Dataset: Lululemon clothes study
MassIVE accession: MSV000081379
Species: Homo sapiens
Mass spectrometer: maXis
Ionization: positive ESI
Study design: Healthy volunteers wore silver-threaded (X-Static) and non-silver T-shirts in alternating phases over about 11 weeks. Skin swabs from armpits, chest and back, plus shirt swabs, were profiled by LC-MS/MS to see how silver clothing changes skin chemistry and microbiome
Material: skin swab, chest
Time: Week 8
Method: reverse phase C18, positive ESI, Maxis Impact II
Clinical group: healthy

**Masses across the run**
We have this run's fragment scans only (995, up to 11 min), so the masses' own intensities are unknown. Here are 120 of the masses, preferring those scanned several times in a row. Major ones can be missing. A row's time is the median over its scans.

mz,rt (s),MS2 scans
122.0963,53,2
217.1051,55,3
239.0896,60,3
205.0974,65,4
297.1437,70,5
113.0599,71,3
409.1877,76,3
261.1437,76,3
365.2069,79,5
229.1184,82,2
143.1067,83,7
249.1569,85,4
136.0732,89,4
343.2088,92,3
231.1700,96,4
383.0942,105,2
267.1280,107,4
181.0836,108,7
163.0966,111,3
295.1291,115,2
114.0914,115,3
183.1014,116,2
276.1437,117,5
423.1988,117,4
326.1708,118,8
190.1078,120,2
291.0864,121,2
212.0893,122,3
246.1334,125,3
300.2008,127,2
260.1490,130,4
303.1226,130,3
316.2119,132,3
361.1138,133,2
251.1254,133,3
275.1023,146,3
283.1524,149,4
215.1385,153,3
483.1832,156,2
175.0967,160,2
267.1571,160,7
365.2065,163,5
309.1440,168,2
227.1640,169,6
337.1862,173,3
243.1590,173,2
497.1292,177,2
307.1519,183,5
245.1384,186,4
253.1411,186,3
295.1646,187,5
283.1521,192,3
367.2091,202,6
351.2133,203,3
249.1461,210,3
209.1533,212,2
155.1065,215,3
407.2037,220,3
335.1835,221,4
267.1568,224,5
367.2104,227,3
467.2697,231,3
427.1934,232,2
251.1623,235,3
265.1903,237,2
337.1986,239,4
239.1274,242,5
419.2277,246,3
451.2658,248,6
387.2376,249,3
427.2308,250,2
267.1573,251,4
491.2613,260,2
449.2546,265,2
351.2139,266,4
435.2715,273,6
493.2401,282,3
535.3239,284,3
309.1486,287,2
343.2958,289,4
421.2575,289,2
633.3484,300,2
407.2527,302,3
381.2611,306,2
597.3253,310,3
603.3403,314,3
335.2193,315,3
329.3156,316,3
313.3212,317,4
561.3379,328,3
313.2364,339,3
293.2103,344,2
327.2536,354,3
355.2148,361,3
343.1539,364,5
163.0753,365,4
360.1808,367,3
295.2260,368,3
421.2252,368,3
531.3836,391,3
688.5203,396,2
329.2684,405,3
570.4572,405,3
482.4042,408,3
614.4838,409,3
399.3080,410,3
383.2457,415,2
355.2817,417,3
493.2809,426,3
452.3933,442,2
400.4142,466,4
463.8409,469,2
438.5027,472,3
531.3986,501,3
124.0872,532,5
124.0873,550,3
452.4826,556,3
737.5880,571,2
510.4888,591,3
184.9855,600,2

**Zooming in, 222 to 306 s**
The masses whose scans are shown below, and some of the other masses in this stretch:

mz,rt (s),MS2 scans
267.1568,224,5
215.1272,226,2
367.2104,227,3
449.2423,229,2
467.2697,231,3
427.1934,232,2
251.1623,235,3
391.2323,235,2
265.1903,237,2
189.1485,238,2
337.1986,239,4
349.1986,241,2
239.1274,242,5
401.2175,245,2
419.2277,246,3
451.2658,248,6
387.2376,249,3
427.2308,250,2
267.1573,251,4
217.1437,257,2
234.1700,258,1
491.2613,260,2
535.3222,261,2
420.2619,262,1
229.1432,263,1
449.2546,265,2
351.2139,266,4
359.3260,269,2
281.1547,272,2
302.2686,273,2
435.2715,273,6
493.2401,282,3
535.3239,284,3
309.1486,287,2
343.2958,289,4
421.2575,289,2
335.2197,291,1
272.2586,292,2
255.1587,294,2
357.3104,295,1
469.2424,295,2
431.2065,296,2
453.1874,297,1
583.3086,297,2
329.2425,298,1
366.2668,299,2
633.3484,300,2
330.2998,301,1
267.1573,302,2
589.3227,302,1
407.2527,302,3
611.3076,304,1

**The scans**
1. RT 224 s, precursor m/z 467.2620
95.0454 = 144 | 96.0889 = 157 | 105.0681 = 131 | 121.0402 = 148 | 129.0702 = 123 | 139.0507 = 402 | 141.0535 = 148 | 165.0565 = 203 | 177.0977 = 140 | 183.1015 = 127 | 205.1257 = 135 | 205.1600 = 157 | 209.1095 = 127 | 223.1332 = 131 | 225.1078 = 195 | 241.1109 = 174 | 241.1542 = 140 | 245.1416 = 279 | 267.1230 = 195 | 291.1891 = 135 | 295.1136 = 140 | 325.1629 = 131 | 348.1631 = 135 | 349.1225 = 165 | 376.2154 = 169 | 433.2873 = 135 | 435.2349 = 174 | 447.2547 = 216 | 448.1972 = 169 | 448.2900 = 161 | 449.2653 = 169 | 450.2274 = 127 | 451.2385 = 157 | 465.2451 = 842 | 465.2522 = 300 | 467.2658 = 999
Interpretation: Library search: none. Formula: undetermined. Precursor loses HF to 447.2547, CH4O to 435.2349.

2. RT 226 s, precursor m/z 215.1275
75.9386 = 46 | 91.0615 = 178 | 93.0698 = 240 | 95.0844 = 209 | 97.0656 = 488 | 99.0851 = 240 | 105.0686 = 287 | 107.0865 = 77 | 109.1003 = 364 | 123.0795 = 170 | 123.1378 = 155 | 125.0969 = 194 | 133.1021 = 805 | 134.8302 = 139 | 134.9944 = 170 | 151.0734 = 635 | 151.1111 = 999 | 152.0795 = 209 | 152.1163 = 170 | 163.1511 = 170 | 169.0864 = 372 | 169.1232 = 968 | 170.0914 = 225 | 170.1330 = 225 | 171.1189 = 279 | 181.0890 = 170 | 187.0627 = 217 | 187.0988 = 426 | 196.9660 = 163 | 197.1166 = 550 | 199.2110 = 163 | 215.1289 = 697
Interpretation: The ion is C11H19O4+.
Peak assignments:
215.1289: precursor
197.1166: C11H17O3+ loss of H2O
169.1232: C10H17O2+ loss of CH2O2
169.0864: C9H13O3+ loss of C2H6O
151.1111: C10H15O+ loss of CH2O2 + H2O
133.1021: C10H13+
125.0969: C8H13O+ loss of C3H6O3
123.0795: C8H11O+ loss of C3H8O3
109.1003: C8H13+
107.0865: C8H11+
105.0686: C8H9+
97.0656: C6H9O+
95.0844: C7H11+
93.0698: C7H9+

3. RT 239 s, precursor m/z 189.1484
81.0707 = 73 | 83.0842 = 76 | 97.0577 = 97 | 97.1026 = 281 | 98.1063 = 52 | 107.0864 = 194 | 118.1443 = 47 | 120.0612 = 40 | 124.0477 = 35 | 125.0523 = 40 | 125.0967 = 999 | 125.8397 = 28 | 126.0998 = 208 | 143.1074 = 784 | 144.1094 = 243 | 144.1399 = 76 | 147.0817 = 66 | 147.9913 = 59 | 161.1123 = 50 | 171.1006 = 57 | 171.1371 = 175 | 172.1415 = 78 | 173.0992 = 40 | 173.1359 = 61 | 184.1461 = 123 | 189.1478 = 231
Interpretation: C10H21O3+; most likely C10H20O3 as [M+H]+. No structure assigned. Likely class: Fatty Acyls.
Peak assignments:
189.1478: precursor
171.1371: C10H19O2+ loss of H2O
143.1074: C8H15O2+ loss of C2H6O
125.0967: C8H13O+
107.0864: C8H11+
97.1026: C7H13+ loss of C3H8O3
83.0842: C6H11+
81.0707: C6H9+
Chance of each structure for C10H20O3 [M+H]+:
ethyl 8-hydroxyoctanoate, CCOC(=O)CCCCCCCO (44%)
r-ethyl-3-hydroxyoctanoate, CCCCCC(O)CC(=O)OCC (3%)
other (53%)

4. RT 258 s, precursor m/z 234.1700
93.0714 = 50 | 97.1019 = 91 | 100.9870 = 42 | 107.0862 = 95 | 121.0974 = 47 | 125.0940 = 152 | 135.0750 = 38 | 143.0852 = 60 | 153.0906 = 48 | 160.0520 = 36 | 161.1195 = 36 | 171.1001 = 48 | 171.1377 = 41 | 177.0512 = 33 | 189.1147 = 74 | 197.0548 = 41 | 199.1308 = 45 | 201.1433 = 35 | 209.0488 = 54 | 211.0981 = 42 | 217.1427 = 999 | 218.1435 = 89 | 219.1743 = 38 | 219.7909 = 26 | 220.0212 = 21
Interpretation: Tentatively azelaic acid monoethyl ester, CCOC(=O)CCCCCCCC(=O)O (C11H20O4, [M+NH4]+).
Peak assignments:
217.1427: C11H21O4+ loss of NH3
199.1308: C11H19O3+ loss of H2O + NH3
171.1377: C10H19O2+ loss of CH5NO2
171.1001: C9H15O3+
153.0906: C9H13O2+
107.0862: C8H11+
97.1019: C7H13+
93.0714: C7H9+
Chance of each structure for C11H20O4 [M+NH4]+:
azelaic acid monoethyl ester, CCOC(=O)CCCCCCCC(=O)O (66%)
other (34%)

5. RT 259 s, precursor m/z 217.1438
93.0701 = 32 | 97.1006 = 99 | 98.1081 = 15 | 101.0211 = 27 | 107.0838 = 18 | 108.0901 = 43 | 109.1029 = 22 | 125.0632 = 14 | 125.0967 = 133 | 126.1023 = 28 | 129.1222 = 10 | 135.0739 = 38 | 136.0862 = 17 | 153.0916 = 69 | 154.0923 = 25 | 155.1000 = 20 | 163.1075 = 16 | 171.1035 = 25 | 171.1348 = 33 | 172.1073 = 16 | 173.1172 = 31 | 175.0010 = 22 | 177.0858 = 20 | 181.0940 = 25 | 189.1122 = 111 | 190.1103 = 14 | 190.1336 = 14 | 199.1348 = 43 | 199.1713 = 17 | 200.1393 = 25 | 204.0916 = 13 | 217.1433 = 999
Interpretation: Comes out with scan 4, and the two masses fit one molecule, C11H20O4, as [M+NH4]+ there and [M+H]+ here. The ion is then C11H21O4+.
Peak assignments:
217.1433: precursor
199.1348: C11H19O3+ loss of H2O
189.1122: C9H17O4+ loss of C2H4
173.1172: C9H17O3+ loss of C2H4O
171.1035: C9H15O3+ loss of C2H6O
153.0916: C9H13O2+
125.0967: C8H13O+ loss of C3H8O3
109.1029: C8H13+
107.0838: C8H11+
97.1006: C7H13+
93.0701: C7H9+

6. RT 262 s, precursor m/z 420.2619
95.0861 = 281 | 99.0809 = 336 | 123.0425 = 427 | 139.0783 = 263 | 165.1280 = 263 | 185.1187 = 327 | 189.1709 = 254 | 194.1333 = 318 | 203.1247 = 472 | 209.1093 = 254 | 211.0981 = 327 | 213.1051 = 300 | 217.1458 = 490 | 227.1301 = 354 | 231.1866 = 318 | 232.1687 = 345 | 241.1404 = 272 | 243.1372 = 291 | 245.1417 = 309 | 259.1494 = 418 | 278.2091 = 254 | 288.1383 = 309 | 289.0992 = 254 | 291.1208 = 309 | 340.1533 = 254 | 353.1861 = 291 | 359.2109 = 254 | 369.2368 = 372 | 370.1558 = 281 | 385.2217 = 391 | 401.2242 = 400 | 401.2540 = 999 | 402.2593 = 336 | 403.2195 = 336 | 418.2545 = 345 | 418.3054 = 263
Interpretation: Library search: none. Formula: undetermined. Fragments with one fitting formula: 95.0861 C7H11+.

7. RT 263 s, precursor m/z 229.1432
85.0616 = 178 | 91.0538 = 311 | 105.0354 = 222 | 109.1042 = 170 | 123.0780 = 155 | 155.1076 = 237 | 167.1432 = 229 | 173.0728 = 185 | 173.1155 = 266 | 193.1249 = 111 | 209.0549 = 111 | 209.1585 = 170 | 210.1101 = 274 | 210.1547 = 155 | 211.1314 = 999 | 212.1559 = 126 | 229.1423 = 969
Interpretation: Tentative composition C12H21O4+. Another ion of the same compound would help confirm this.
Peak assignments:
229.1423: precursor
211.1314: C12H19O3+ loss of H2O
173.1155: C9H17O3+ loss of C3H4O
167.1432: C11H19O+ loss of CH2O3
155.1076: C9H15O2+ loss of C3H6O2
105.0354: C7H5O+
91.0538: C7H7+

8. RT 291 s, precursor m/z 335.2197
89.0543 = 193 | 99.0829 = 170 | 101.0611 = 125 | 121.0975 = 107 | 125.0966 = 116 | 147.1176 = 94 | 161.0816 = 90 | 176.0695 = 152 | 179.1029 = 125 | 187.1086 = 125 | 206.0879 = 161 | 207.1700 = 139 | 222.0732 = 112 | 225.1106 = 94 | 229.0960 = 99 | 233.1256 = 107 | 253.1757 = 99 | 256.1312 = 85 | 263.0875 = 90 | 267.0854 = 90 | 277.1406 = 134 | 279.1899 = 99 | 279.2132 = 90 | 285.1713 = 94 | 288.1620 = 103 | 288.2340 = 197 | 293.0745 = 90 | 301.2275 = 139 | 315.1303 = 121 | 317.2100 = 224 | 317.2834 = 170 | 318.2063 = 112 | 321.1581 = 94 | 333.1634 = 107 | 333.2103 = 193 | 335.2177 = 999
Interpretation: Tentative composition C20H31O4+. A better scan would help confirm this. Much of the strong signal is not assigned to this ion.

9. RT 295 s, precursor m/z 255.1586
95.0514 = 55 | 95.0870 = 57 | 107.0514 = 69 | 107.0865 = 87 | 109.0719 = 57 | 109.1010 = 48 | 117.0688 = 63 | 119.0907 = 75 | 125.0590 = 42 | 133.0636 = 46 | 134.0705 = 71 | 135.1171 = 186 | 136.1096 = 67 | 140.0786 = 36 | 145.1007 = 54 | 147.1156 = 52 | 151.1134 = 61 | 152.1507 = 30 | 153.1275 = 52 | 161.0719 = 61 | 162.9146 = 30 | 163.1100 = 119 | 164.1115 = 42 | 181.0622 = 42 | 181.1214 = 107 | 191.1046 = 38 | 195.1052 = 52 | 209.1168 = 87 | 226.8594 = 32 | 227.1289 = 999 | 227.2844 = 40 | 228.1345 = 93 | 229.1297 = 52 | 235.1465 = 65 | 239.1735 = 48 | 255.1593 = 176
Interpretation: C14H23O4+; most likely C14H22O4 as [M+H]+. No structure assigned. A better scan would help confirm this.
Peak assignments:
255.1593: precursor
227.1289: C12H19O4+ loss of C2H4
209.1168: C12H17O3+ loss of C2H6O
181.1214: C11H17O2+ loss of C3H6O2
163.1100: C11H15O+ loss of C3H8O3
153.1275: C10H17O+
151.1134: C10H15O+
147.1156: C11H15+
145.1007: C11H13+
135.1171: C10H15+
133.0636: C9H9O+
125.0590: C7H9O2+
117.0688: C9H9+
109.1010: C8H13+
107.0865: C8H11+
95.0870: C7H11+

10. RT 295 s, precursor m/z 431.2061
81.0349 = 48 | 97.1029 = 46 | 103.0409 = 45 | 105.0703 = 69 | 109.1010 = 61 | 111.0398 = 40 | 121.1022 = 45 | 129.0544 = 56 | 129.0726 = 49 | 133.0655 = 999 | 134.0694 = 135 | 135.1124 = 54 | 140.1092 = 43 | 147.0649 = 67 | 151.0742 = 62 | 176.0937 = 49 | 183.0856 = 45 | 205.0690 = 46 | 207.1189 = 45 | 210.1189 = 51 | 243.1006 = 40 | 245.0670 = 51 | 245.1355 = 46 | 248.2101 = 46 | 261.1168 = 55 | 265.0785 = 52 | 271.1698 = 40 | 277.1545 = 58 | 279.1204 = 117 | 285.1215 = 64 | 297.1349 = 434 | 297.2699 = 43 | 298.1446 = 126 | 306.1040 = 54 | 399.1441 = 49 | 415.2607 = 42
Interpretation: C24H31O7+; most likely C24H30O7 as [M+H]+. No structure assigned. A better scan would help confirm this.
Peak assignments:
297.1349: C15H21O6+
279.1204: C15H19O5+
271.1698: C18H23O2+
245.0670: C10H13O7+
243.1006: C15H15O3+
207.1189: C16H15+
205.0690: C8H13O6+
183.0856: C6H15O6+
151.0742: C9H11O2+
147.0649: C6H11O4+
133.0655: C9H9O+
129.0544: C6H9O3+
121.1022: C9H13+
109.1010: C8H13+
105.0703: C8H9+
103.0409: C4H7O3+
97.1029: C7H13+
81.0349: C5H5O+

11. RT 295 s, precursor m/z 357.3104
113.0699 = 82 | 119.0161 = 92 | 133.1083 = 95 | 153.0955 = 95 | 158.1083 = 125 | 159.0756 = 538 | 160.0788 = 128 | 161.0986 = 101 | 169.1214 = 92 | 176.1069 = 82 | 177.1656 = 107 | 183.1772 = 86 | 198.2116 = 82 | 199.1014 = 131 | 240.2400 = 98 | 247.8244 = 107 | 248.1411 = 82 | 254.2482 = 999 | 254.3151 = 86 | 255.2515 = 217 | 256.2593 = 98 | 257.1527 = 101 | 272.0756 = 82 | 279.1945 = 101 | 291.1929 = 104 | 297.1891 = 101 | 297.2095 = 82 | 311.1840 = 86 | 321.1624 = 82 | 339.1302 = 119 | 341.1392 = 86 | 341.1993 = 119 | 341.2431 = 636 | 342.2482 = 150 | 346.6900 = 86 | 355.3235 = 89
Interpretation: Tentative composition C20H41N2O3+. A better scan would help confirm this. Much of the strong signal is not assigned to this ion.

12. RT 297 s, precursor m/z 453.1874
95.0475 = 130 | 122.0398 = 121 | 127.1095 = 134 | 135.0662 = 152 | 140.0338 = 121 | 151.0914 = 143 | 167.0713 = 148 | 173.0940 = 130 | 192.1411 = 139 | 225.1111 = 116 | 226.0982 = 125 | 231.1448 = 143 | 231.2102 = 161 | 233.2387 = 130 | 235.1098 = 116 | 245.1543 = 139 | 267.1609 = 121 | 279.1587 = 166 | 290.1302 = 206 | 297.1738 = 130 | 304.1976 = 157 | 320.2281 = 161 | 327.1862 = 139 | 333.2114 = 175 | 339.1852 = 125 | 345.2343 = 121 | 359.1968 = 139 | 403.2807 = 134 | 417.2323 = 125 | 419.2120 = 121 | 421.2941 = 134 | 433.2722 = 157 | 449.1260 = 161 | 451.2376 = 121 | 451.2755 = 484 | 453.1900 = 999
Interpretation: Elutes with scan 10, and the two masses fit one molecule, C24H30O7, as [M+H]+ there and [M+Na]+ here. So this ion is probably C24H30NaO7+.

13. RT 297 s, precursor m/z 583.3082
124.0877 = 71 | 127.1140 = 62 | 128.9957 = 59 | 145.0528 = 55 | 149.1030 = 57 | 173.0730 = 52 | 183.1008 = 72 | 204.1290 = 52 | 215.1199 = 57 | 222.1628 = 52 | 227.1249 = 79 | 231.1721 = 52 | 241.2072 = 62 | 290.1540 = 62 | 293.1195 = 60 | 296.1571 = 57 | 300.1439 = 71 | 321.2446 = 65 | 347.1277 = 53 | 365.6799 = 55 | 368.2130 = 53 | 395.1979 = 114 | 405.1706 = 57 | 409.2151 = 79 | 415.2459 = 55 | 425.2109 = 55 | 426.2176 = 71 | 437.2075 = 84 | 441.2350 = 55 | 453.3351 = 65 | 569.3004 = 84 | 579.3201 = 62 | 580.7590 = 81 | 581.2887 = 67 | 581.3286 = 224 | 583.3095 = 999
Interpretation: The ion is C28H48NaO11+. Another ion of the same compound would help confirm this.
Peak assignments:
583.3095: precursor
569.3004: C27H46NaO11+ loss of CH2
441.2350: C19H37O11+
425.2109: C20H34NaO8+
409.2151: C20H34NaO7+
405.1706: C16H30NaO10+
347.1277: C13H24NaO9+
321.2446: C20H33O3+
227.1249: C10H20NaO4+

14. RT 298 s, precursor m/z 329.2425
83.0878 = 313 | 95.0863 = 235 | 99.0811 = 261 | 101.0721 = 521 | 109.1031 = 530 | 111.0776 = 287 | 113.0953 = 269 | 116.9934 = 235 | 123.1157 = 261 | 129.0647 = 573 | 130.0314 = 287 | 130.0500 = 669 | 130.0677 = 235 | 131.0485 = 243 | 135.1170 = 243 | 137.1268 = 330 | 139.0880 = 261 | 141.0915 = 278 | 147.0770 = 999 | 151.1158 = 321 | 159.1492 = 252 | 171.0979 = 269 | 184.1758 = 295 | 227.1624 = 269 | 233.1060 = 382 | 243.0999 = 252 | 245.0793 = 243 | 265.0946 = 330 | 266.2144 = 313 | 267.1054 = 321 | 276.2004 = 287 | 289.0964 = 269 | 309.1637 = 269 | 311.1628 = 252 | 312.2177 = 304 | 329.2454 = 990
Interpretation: Tentative composition C17H33N2O4+.
Peak assignments:
329.2454: precursor
312.2177: C17H30NO4+ loss of NH3
266.2144: C16H28NO2+ loss of CH5NO2
227.1624: C13H23O3+
159.1492: C8H19N2O+
147.0770: C5H11N2O3+
141.0915: C8H13O2+
139.0880: C7H11N2O+
135.1170: C10H15+
131.0485: C9H7O+
130.0500: C5H8NO3+
129.0647: C5H9N2O2+
123.1157: C9H15+
116.9934: C2HN2O4+
113.0953: C7H13O+
109.1031: C8H13+
101.0721: C4H9N2O+
99.0811: C6H11O+
95.0863: C7H11+
Chance of each structure for C17H32N2O4 [M+H]+:
5-amino-2-(dodecanoylamino)-5-oxopentanoic acid, CCCCCCCCCCCC(=O)NC(CCC(N)=O)C(=O)O (19%)
5-amino-4-(dodecanoylamino)-5-oxopentanoic acid, CCCCCCCCCCCC(=O)NC(CCC(=O)O)C(N)=O (7%)
other (74%)

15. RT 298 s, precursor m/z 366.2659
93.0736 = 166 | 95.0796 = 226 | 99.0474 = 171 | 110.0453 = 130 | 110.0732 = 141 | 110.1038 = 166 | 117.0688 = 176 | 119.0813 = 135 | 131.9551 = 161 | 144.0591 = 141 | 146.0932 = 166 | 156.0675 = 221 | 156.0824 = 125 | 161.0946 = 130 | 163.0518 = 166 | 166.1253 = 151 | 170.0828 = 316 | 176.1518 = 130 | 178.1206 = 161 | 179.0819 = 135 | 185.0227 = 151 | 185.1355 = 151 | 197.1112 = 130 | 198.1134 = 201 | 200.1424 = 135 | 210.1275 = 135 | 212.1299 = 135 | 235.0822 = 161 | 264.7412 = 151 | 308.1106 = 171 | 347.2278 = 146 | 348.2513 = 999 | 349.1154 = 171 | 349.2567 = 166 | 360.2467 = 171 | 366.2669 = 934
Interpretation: Tentative composition C21H36NO4+. A better scan would help confirm this.

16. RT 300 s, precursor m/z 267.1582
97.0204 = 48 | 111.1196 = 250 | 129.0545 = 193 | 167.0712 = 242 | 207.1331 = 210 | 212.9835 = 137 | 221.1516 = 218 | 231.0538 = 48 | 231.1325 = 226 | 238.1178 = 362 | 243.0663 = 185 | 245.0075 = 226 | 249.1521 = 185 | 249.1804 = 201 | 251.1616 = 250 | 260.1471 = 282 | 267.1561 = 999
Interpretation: Tentative composition C15H23O4+.

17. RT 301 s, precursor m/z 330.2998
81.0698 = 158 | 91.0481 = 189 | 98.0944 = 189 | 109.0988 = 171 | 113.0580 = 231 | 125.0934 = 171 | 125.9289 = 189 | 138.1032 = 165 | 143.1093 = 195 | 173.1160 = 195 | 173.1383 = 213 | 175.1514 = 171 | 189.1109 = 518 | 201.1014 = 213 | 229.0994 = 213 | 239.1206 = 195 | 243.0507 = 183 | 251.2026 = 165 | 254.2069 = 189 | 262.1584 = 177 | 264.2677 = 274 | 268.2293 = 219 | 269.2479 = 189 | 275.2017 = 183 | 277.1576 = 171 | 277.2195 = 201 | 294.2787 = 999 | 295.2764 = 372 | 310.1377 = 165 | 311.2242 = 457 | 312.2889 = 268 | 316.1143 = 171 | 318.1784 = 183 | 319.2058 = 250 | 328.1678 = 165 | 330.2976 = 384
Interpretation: Tentative composition C19H40NO3+. Much of the strong signal is not assigned to this ion.

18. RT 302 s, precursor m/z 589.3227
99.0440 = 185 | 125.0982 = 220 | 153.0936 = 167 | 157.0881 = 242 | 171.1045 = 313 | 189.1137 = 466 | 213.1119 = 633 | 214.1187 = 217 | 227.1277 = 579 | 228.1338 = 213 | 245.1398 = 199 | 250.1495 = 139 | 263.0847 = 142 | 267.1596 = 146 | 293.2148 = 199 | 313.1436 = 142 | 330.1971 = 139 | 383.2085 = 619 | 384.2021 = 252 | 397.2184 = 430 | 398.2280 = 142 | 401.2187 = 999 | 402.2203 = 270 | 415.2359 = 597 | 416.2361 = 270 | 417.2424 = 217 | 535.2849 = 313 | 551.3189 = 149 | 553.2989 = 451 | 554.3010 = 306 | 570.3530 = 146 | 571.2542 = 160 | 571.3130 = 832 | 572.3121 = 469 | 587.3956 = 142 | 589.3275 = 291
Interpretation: Tentative composition C29H49O12+.
Peak assignments:
589.3275: precursor
571.3130: C29H47O11+ loss of H2O
553.2989: C29H45O10+ loss of 2 H2O
535.2849: C29H43O9+ loss of 3 H2O
415.2359: C21H35O8+
401.2187: C20H33O8+
397.2184: C21H33O7+
383.2085: C20H31O7+
313.1436: C19H21O4+
293.2148: C18H29O3+
267.1596: C15H23O4+
263.0847: C21H11+
245.1398: C12H21O5+
227.1277: C12H19O4+
213.1119: C11H17O4+
189.1137: C9H17O4+
99.0440: C5H7O2+

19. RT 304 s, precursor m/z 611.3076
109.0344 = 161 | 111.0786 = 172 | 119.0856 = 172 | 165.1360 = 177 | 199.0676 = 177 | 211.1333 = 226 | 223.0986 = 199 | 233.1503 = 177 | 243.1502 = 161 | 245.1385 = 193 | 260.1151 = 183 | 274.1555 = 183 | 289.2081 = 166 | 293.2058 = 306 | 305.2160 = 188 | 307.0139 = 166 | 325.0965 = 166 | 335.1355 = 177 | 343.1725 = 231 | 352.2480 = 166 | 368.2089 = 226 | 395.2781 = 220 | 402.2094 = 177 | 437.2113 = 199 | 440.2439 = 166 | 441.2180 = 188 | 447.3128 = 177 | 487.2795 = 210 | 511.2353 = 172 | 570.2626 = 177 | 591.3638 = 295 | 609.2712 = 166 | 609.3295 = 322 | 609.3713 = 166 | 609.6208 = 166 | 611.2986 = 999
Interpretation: Tentative composition C29H48NaO12+. Likely class: Glycerolipids. Another ion of the same compound would help confirm this.
Peak assignments:
611.2986: precursor
487.2795: C21H43O12+
437.2113: C21H34NaO8+
335.1355: C14H23O9+
293.2058: C16H30NaO3+
233.1503: C13H22NaO2+
223.0986: C12H15O4+
211.1333: C12H19O3+
119.0856: C9H11+
111.0786: C5H12NaO+

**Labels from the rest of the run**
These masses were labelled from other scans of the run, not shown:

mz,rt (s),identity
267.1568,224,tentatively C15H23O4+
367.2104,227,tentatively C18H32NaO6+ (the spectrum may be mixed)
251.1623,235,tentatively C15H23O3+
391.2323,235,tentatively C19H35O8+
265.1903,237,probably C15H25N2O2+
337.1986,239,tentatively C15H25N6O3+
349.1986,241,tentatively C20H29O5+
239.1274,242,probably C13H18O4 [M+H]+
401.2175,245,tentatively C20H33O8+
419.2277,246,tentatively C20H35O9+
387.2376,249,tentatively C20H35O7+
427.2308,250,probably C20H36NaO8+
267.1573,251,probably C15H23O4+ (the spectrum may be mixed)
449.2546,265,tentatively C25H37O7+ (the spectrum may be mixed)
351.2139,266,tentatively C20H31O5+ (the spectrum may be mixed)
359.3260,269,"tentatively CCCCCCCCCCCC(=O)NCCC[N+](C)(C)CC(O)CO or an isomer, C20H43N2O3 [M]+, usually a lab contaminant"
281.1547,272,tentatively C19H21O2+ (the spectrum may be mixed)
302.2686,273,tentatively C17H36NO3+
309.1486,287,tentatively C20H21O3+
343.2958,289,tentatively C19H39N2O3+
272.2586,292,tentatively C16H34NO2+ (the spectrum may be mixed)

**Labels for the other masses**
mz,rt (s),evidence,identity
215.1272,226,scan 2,C11H19O4+
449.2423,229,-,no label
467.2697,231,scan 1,no label
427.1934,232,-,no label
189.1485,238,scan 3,probably C10H20O3 [M+H]+
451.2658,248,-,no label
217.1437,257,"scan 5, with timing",probably [M+H]+ of the molecule that gives 234.1700 (tentatively azelaic acid monoethyl ester)
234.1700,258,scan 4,"tentatively azelaic acid monoethyl ester, C11H20O4 [M+NH4]+"
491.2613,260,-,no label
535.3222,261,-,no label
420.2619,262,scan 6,no label
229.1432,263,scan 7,tentatively C12H21O4+
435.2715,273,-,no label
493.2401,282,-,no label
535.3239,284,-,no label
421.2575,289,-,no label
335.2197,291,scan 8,tentatively C20H31O4+ (the spectrum may be mixed)
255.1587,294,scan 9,probably C14H22O4 [M+H]+
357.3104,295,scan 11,tentatively C20H41N2O3+ (the spectrum may be mixed)
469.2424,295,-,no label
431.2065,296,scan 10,probably C24H30O7 [M+H]+
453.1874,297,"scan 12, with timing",probably [M+Na]+ of the molecule that gives 431.2065 (C24H30O7)
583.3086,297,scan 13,probably C28H48NaO11+
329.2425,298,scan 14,tentatively C17H33N2O4+
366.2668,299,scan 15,tentatively C21H36NO4+
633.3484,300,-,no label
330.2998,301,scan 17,tentatively C19H40NO3+ (the spectrum may be mixed)
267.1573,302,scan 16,tentatively C15H23O4+
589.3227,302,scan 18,tentatively C29H49O12+
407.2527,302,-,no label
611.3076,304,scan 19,tentatively C29H48NaO12+

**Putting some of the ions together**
- At 258 s, 2 masses probably come from one molecule, tentatively azelaic acid monoethyl ester (C11H20O4): 234.1700 [M+NH4]+ and 217.1437 [M+H]+.
- At 296 s, 2 masses probably come from one molecule, C24H30O7: 431.2065 [M+H]+ and 453.1874 [M+Na]+.